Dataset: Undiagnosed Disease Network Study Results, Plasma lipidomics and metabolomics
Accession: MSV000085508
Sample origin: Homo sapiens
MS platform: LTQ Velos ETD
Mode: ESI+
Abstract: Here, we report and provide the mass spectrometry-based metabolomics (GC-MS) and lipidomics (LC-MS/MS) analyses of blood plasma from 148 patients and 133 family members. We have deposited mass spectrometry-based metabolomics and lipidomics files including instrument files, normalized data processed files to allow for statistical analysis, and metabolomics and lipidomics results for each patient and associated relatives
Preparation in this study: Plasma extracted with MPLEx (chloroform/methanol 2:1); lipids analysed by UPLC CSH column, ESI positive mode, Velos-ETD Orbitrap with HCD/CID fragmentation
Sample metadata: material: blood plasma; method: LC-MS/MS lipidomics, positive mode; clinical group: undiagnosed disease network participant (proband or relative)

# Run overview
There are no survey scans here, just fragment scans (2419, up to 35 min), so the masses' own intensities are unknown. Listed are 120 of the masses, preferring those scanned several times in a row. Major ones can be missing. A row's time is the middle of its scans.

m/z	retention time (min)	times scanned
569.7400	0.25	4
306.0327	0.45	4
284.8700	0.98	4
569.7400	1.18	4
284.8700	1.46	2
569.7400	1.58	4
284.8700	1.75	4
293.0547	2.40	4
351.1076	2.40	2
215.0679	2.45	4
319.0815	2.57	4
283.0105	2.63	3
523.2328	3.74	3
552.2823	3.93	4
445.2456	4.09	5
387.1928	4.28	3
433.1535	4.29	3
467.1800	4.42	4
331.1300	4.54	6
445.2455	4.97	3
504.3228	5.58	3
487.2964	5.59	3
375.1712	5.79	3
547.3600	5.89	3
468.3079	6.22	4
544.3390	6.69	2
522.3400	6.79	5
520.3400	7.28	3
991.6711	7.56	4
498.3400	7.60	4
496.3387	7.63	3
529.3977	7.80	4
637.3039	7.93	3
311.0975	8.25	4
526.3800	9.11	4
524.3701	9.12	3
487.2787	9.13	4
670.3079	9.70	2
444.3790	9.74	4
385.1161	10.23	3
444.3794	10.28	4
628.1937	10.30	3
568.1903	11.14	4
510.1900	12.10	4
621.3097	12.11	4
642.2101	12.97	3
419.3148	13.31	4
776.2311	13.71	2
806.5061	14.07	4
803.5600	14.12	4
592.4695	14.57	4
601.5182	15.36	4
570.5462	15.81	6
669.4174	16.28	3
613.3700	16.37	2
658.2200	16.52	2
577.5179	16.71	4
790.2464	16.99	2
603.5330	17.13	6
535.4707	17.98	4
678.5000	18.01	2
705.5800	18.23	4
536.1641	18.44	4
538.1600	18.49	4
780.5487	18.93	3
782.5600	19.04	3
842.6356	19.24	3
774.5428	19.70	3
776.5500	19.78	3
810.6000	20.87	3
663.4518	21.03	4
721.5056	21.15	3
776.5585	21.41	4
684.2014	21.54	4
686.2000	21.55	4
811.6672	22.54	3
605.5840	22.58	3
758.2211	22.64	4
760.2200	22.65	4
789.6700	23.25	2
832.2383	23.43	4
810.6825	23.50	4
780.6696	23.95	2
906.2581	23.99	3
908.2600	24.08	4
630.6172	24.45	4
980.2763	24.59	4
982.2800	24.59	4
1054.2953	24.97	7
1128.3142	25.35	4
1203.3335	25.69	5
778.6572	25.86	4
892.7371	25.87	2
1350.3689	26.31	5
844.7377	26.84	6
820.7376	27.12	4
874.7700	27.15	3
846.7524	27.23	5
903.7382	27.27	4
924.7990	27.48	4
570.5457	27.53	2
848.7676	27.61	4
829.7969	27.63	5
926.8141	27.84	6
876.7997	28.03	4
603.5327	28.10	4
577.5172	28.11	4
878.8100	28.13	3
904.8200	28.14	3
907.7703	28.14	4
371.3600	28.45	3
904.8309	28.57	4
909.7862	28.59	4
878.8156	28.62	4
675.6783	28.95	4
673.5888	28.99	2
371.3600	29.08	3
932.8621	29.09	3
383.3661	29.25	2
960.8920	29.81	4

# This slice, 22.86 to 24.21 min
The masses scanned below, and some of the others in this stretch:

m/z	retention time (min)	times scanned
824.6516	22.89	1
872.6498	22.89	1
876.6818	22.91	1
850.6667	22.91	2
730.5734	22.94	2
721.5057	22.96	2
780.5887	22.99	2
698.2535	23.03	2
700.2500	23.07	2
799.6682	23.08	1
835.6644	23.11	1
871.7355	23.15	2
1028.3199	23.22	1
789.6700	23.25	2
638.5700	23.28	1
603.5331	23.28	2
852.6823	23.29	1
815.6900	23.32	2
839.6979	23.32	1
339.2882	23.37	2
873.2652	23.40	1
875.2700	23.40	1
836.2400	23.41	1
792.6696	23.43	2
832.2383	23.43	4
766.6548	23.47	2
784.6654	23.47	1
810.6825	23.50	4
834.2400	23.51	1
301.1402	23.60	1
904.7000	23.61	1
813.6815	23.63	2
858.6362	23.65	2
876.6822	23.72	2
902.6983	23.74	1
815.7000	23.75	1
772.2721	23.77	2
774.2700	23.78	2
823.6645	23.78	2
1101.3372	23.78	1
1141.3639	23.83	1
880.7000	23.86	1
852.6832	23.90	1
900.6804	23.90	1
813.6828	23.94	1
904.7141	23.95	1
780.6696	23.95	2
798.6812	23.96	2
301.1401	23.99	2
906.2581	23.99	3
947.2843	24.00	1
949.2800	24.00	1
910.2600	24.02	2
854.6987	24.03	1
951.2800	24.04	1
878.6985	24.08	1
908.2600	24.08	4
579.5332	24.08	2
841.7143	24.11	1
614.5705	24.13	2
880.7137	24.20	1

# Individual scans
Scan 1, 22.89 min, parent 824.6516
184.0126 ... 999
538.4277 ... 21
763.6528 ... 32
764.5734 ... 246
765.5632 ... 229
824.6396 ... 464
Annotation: Tentative composition C48H91NO7P+. A better scan would help confirm this.
Assigned peaks:
m/z 764.5734 C45H81O7P+•

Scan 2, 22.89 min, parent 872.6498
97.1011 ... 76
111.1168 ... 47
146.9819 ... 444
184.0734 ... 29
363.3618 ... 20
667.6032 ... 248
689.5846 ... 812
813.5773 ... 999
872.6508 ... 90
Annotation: C50H92NNaO7P+; most likely C50H92NO7P as [M+Na]+. No structure assigned. Class: Glycerophospholipids.
Assigned peaks:
m/z 97.1011 C7H13+
m/z 111.1168 C8H15+
m/z 146.9819 C2H5NaO4P+
m/z 667.6032 C45H79O3+
m/z 813.5773 C47H83NaO7P+ (loss of C3H9N)
m/z 872.6508 precursor

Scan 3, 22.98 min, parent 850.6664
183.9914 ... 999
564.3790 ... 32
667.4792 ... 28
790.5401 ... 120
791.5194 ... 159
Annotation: Comes out with scan 2, and together they fit one molecule, C50H92NO7P, as [M+Na]+ there and [M+H]+ here. Going by this scan only: Tentatively the lipid PC 42:3 (C50H94NO8P, [M+H-H2O]+).
Assigned peaks:
m/z 183.9914 C7H5O4P+•

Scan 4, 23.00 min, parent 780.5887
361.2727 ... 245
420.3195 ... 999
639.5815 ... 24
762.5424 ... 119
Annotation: Tentative composition C45H83NO7P+. A better scan would help confirm this.

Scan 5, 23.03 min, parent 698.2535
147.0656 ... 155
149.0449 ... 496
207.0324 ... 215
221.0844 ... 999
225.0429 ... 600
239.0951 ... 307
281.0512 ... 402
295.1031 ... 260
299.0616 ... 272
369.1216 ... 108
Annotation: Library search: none. No confident formula. Fragments with one fitting formula: 149.0449 C5H9O5+, 147.0656 C6H11O4+.

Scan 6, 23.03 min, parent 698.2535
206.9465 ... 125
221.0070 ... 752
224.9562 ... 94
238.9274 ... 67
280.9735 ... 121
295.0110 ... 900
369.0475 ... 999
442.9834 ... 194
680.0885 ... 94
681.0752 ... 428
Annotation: Reads as siloxane background ion. A better scan would help confirm this.

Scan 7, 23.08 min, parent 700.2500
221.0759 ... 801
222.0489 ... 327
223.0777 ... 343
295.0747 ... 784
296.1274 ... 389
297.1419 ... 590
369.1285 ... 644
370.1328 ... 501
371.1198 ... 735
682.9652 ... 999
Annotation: Reads as siloxane background ion. A better scan would help confirm this.

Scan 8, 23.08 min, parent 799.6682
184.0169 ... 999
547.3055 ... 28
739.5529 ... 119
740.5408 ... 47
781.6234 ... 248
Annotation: Tentative composition C46H92N2O6P+. A better scan would help confirm this.

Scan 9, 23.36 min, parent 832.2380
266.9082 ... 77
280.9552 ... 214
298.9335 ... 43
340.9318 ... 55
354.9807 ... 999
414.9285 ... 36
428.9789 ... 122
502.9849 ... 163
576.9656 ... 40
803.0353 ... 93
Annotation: Reads as siloxane background ion. A better scan would help confirm this.

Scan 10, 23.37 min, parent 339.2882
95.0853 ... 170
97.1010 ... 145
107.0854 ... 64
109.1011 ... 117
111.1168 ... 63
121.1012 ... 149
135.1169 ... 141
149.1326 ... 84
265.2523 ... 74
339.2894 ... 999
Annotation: C21H39O3+; most likely C21H40O4 as [M+H-H2O]+. No structure assigned.
Assigned peaks:
m/z 95.0853 C7H11+
m/z 97.1010 C7H13+
m/z 107.0854 C8H11+
m/z 109.1011 C8H13+
m/z 111.1168 C8H15+
m/z 121.1012 C9H13+
m/z 135.1169 C10H15+
m/z 149.1326 C11H17+ (loss of C10H22O3)
m/z 265.2523 C18H33O+ (loss of C3H6O2)
m/z 339.2894 precursor

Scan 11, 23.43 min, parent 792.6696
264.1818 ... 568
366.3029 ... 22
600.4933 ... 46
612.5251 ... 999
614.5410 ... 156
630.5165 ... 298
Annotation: Composition C48H90NO7+; not identified further. A better scan would help confirm this.

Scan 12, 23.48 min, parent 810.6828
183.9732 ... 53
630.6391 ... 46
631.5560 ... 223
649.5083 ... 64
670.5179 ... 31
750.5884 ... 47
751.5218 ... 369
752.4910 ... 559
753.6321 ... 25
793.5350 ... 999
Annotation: Tentative composition C48H92NO8+. A better scan would help confirm this. Much of the strong signal is not assigned to this ion.

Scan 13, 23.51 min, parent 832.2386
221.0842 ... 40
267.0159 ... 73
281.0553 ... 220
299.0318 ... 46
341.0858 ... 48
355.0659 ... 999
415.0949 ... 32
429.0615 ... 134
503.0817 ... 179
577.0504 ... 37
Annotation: Reads as siloxane background ion. A better scan would help confirm this.

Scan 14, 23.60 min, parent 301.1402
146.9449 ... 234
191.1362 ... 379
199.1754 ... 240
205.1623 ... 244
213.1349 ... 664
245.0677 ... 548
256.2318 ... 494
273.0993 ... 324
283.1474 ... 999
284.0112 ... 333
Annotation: Composition C16H22NaO4+; not identified further. This ion alone may not settle the call.

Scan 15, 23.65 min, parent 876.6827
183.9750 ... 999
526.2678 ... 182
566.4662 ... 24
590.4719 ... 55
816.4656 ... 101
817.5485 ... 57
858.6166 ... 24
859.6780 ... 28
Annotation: Tentative composition C52H95NO7P+. A better scan would help confirm this.

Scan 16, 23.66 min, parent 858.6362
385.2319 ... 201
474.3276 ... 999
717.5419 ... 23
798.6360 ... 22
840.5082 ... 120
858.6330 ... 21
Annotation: Composition C51H89NO7P+; not identified further. A better scan would help confirm this.

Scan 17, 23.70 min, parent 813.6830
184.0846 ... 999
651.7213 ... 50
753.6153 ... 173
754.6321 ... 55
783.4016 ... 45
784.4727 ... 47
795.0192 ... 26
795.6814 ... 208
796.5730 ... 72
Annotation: Tentatively the lipid SM 42:2;O2 (C47H93N2O6P, [M+H]+). A better scan would help confirm this.
Assigned peaks:
m/z 184.0846 C8H12N2O3+•
m/z 753.6153 C45H86O6P+ (loss of C2H8N2)

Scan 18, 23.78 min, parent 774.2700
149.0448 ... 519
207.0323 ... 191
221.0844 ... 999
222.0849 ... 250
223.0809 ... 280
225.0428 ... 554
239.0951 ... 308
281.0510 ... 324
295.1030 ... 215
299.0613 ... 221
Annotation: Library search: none. No confident formula. Fragments with one fitting formula: 149.0448 C5H9O5+.

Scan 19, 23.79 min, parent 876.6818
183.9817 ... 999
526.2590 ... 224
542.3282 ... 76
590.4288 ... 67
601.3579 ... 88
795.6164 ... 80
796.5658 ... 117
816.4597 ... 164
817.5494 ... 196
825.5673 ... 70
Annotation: Tentative composition C52H95NO7P+. A better scan would help confirm this. Much of the strong signal is not assigned to this ion.

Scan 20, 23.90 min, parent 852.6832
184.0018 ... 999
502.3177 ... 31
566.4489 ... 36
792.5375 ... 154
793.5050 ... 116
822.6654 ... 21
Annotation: Composition C50H95NO7P+; not identified further. A better scan would help confirm this.

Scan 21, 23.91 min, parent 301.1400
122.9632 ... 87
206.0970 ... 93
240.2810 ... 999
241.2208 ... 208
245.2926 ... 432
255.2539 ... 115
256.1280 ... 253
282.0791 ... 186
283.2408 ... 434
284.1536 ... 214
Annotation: Composition C16H22NaO4+; not identified further. This ion alone may not settle the call.

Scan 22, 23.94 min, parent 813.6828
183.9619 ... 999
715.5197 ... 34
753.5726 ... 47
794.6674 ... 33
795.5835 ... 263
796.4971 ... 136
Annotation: Tentative composition C47H94N2O6P+. A better scan would help confirm this. Much of the strong signal is not assigned to this ion.

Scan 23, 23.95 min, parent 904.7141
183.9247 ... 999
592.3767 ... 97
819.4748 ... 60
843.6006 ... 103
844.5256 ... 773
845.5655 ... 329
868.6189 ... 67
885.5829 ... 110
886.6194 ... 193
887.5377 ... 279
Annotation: Tentative composition C54H99NO7P+. A better scan would help confirm this. Much of the strong signal is not assigned to this ion.

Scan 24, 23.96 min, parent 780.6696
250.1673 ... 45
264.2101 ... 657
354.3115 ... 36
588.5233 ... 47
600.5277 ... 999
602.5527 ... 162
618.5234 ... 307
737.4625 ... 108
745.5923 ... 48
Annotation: Composition C47H90NO7+; not identified further. A better scan would help confirm this.

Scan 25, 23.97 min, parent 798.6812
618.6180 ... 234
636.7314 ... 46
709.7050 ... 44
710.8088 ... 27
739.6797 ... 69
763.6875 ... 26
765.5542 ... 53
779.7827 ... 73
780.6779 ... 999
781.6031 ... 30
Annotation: Tentative composition C47H92NO8+.

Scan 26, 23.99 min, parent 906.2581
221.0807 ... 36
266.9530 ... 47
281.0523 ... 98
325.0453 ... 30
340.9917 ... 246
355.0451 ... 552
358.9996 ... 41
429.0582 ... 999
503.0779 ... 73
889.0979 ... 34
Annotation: Reads as siloxane background ion. A better scan would help confirm this.

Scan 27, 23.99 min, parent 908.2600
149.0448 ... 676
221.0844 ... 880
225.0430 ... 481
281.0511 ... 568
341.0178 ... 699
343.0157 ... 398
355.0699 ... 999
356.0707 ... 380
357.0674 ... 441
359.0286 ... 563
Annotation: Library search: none. No confident formula. Fragments with one fitting formula: 149.0448 C5H9O5+.

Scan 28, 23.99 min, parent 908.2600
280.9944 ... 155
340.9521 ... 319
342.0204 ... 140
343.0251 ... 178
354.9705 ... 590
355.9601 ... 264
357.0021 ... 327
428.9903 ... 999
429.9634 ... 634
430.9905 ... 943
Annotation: Reads as siloxane background ion. A better scan would help confirm this.

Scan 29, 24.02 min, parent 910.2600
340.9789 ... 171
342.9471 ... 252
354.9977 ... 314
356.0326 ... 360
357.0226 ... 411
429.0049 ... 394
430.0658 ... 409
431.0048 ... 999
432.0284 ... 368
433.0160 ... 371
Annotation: Tentative composition C40H48NO23+.

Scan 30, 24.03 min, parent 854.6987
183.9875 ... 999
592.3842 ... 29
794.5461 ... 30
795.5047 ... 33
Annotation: Tentative composition C50H97NO7P+. A better scan would help confirm this.

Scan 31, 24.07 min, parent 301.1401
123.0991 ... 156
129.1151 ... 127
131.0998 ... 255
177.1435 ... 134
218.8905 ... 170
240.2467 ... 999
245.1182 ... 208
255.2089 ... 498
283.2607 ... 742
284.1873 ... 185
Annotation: Composition C16H22NaO4+; not identified further. This ion alone may not settle the call.

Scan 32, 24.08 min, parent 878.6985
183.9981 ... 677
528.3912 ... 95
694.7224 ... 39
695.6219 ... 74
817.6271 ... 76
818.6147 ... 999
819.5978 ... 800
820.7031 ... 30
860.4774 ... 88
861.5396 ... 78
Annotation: Tentative composition C52H97NO7P+. A better scan would help confirm this.

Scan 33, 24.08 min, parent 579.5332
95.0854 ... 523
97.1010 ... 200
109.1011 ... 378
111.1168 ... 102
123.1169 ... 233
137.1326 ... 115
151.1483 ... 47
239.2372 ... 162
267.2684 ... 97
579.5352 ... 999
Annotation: Tentative composition C37H71O4+.
Assigned peaks:
m/z 95.0854 C7H11+
m/z 97.1010 C7H13+
m/z 109.1011 C8H13+
m/z 111.1168 C8H15+
m/z 123.1169 C9H15+
m/z 137.1326 C10H17+
m/z 151.1483 C11H19+
m/z 239.2372 C16H31O+
m/z 267.2684 C18H35O+
m/z 579.5352 precursor

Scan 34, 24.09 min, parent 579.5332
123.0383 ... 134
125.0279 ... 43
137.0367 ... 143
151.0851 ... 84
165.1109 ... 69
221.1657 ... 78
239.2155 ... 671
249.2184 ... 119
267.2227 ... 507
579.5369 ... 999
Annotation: Composition C37H71O4+; not identified further. A better scan would help confirm this. Much of the strong signal is not assigned to this ion.

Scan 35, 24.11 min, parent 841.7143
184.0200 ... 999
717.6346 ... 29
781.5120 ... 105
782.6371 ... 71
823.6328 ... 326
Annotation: Tentative composition C49H98N2O6P+. A better scan would help confirm this.

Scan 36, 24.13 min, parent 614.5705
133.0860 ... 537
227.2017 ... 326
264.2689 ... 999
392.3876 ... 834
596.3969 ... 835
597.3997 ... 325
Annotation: Composition C37H76NO5+; not identified further. A better scan would help confirm this.

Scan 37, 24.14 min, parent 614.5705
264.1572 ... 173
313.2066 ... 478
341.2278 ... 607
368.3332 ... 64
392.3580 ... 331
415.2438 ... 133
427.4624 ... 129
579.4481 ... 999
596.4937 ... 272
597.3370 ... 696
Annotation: Tentative composition C37H76NO5+. A better scan would help confirm this.

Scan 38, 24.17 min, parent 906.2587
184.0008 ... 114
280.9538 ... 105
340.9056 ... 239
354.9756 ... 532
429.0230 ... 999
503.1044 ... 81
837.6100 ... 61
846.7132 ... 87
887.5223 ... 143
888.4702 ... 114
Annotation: Reads as siloxane background ion. A better scan would help confirm this.

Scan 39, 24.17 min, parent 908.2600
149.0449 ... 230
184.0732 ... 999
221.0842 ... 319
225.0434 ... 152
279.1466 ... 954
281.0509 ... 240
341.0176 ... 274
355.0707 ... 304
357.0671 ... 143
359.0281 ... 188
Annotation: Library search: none. No confident formula.

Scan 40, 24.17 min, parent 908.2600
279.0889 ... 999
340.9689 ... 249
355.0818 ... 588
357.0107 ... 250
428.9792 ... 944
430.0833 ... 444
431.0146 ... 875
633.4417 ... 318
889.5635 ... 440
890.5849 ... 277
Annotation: Reads as siloxane background ion. A better scan would help confirm this.

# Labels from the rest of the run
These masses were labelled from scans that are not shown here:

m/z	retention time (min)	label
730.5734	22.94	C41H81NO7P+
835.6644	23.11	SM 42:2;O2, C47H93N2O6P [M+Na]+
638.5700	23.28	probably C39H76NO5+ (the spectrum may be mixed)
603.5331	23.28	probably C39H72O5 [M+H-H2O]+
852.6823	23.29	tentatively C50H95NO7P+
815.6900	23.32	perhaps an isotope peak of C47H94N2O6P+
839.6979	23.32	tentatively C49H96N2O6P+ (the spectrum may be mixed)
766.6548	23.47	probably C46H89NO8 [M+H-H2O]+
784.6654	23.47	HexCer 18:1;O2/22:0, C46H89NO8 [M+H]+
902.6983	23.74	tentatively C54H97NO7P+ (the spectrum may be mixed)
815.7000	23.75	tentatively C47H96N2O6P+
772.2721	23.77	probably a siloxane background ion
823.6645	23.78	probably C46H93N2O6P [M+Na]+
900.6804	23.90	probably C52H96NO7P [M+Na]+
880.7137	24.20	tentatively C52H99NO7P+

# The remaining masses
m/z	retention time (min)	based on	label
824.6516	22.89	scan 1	tentatively C48H91NO7P+
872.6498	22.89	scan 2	probably C50H92NO7P [M+Na]+
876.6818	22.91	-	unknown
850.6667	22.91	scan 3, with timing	tentatively PC 42:3, C50H94NO8P [M+H-H2O]+, though it may just be [M+H]+ of the molecule that gives 872.6498 (C50H92NO7P)
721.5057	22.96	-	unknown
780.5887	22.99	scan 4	tentatively C45H83NO7P+
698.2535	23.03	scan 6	probably a siloxane background ion
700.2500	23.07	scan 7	probably a siloxane background ion
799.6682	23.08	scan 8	tentatively C46H92N2O6P+
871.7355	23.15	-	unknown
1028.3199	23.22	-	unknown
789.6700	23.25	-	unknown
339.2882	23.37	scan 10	probably C21H40O4 [M+H-H2O]+
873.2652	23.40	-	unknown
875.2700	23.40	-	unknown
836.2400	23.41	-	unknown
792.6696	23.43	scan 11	probably C48H90NO7+
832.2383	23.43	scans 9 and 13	probably a siloxane background ion
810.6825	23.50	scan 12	tentatively C48H92NO8+ (the spectrum may be mixed)
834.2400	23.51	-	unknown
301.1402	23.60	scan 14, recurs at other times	probably C16H22NaO4+ (perhaps background, or a peak's tail)
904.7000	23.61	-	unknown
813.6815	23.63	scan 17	tentatively SM 42:2;O2, C47H93N2O6P [M+H]+
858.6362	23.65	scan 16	probably C51H89NO7P+
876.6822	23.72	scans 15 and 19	tentatively C52H95NO7P+
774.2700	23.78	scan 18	unknown
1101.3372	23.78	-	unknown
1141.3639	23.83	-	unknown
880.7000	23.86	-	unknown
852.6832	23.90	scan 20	probably C50H95NO7P+
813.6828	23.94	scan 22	tentatively C47H94N2O6P+ (the spectrum may be mixed)
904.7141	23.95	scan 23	tentatively C54H99NO7P+ (the spectrum may be mixed)
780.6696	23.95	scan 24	probably C47H90NO7+
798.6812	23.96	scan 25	tentatively C47H92NO8+
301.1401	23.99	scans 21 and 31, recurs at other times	probably C16H22NaO4+ (perhaps background, or a peak's tail)
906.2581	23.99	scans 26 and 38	probably a siloxane background ion
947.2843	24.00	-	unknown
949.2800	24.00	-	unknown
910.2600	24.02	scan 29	tentatively C40H48NO23+
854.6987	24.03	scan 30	tentatively C50H97NO7P+
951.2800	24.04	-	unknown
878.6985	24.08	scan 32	tentatively C52H97NO7P+
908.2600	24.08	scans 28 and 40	probably a siloxane background ion
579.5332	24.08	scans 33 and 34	tentatively C37H71O4+
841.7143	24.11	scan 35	tentatively C49H98N2O6P+
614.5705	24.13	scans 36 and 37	probably C37H76NO5+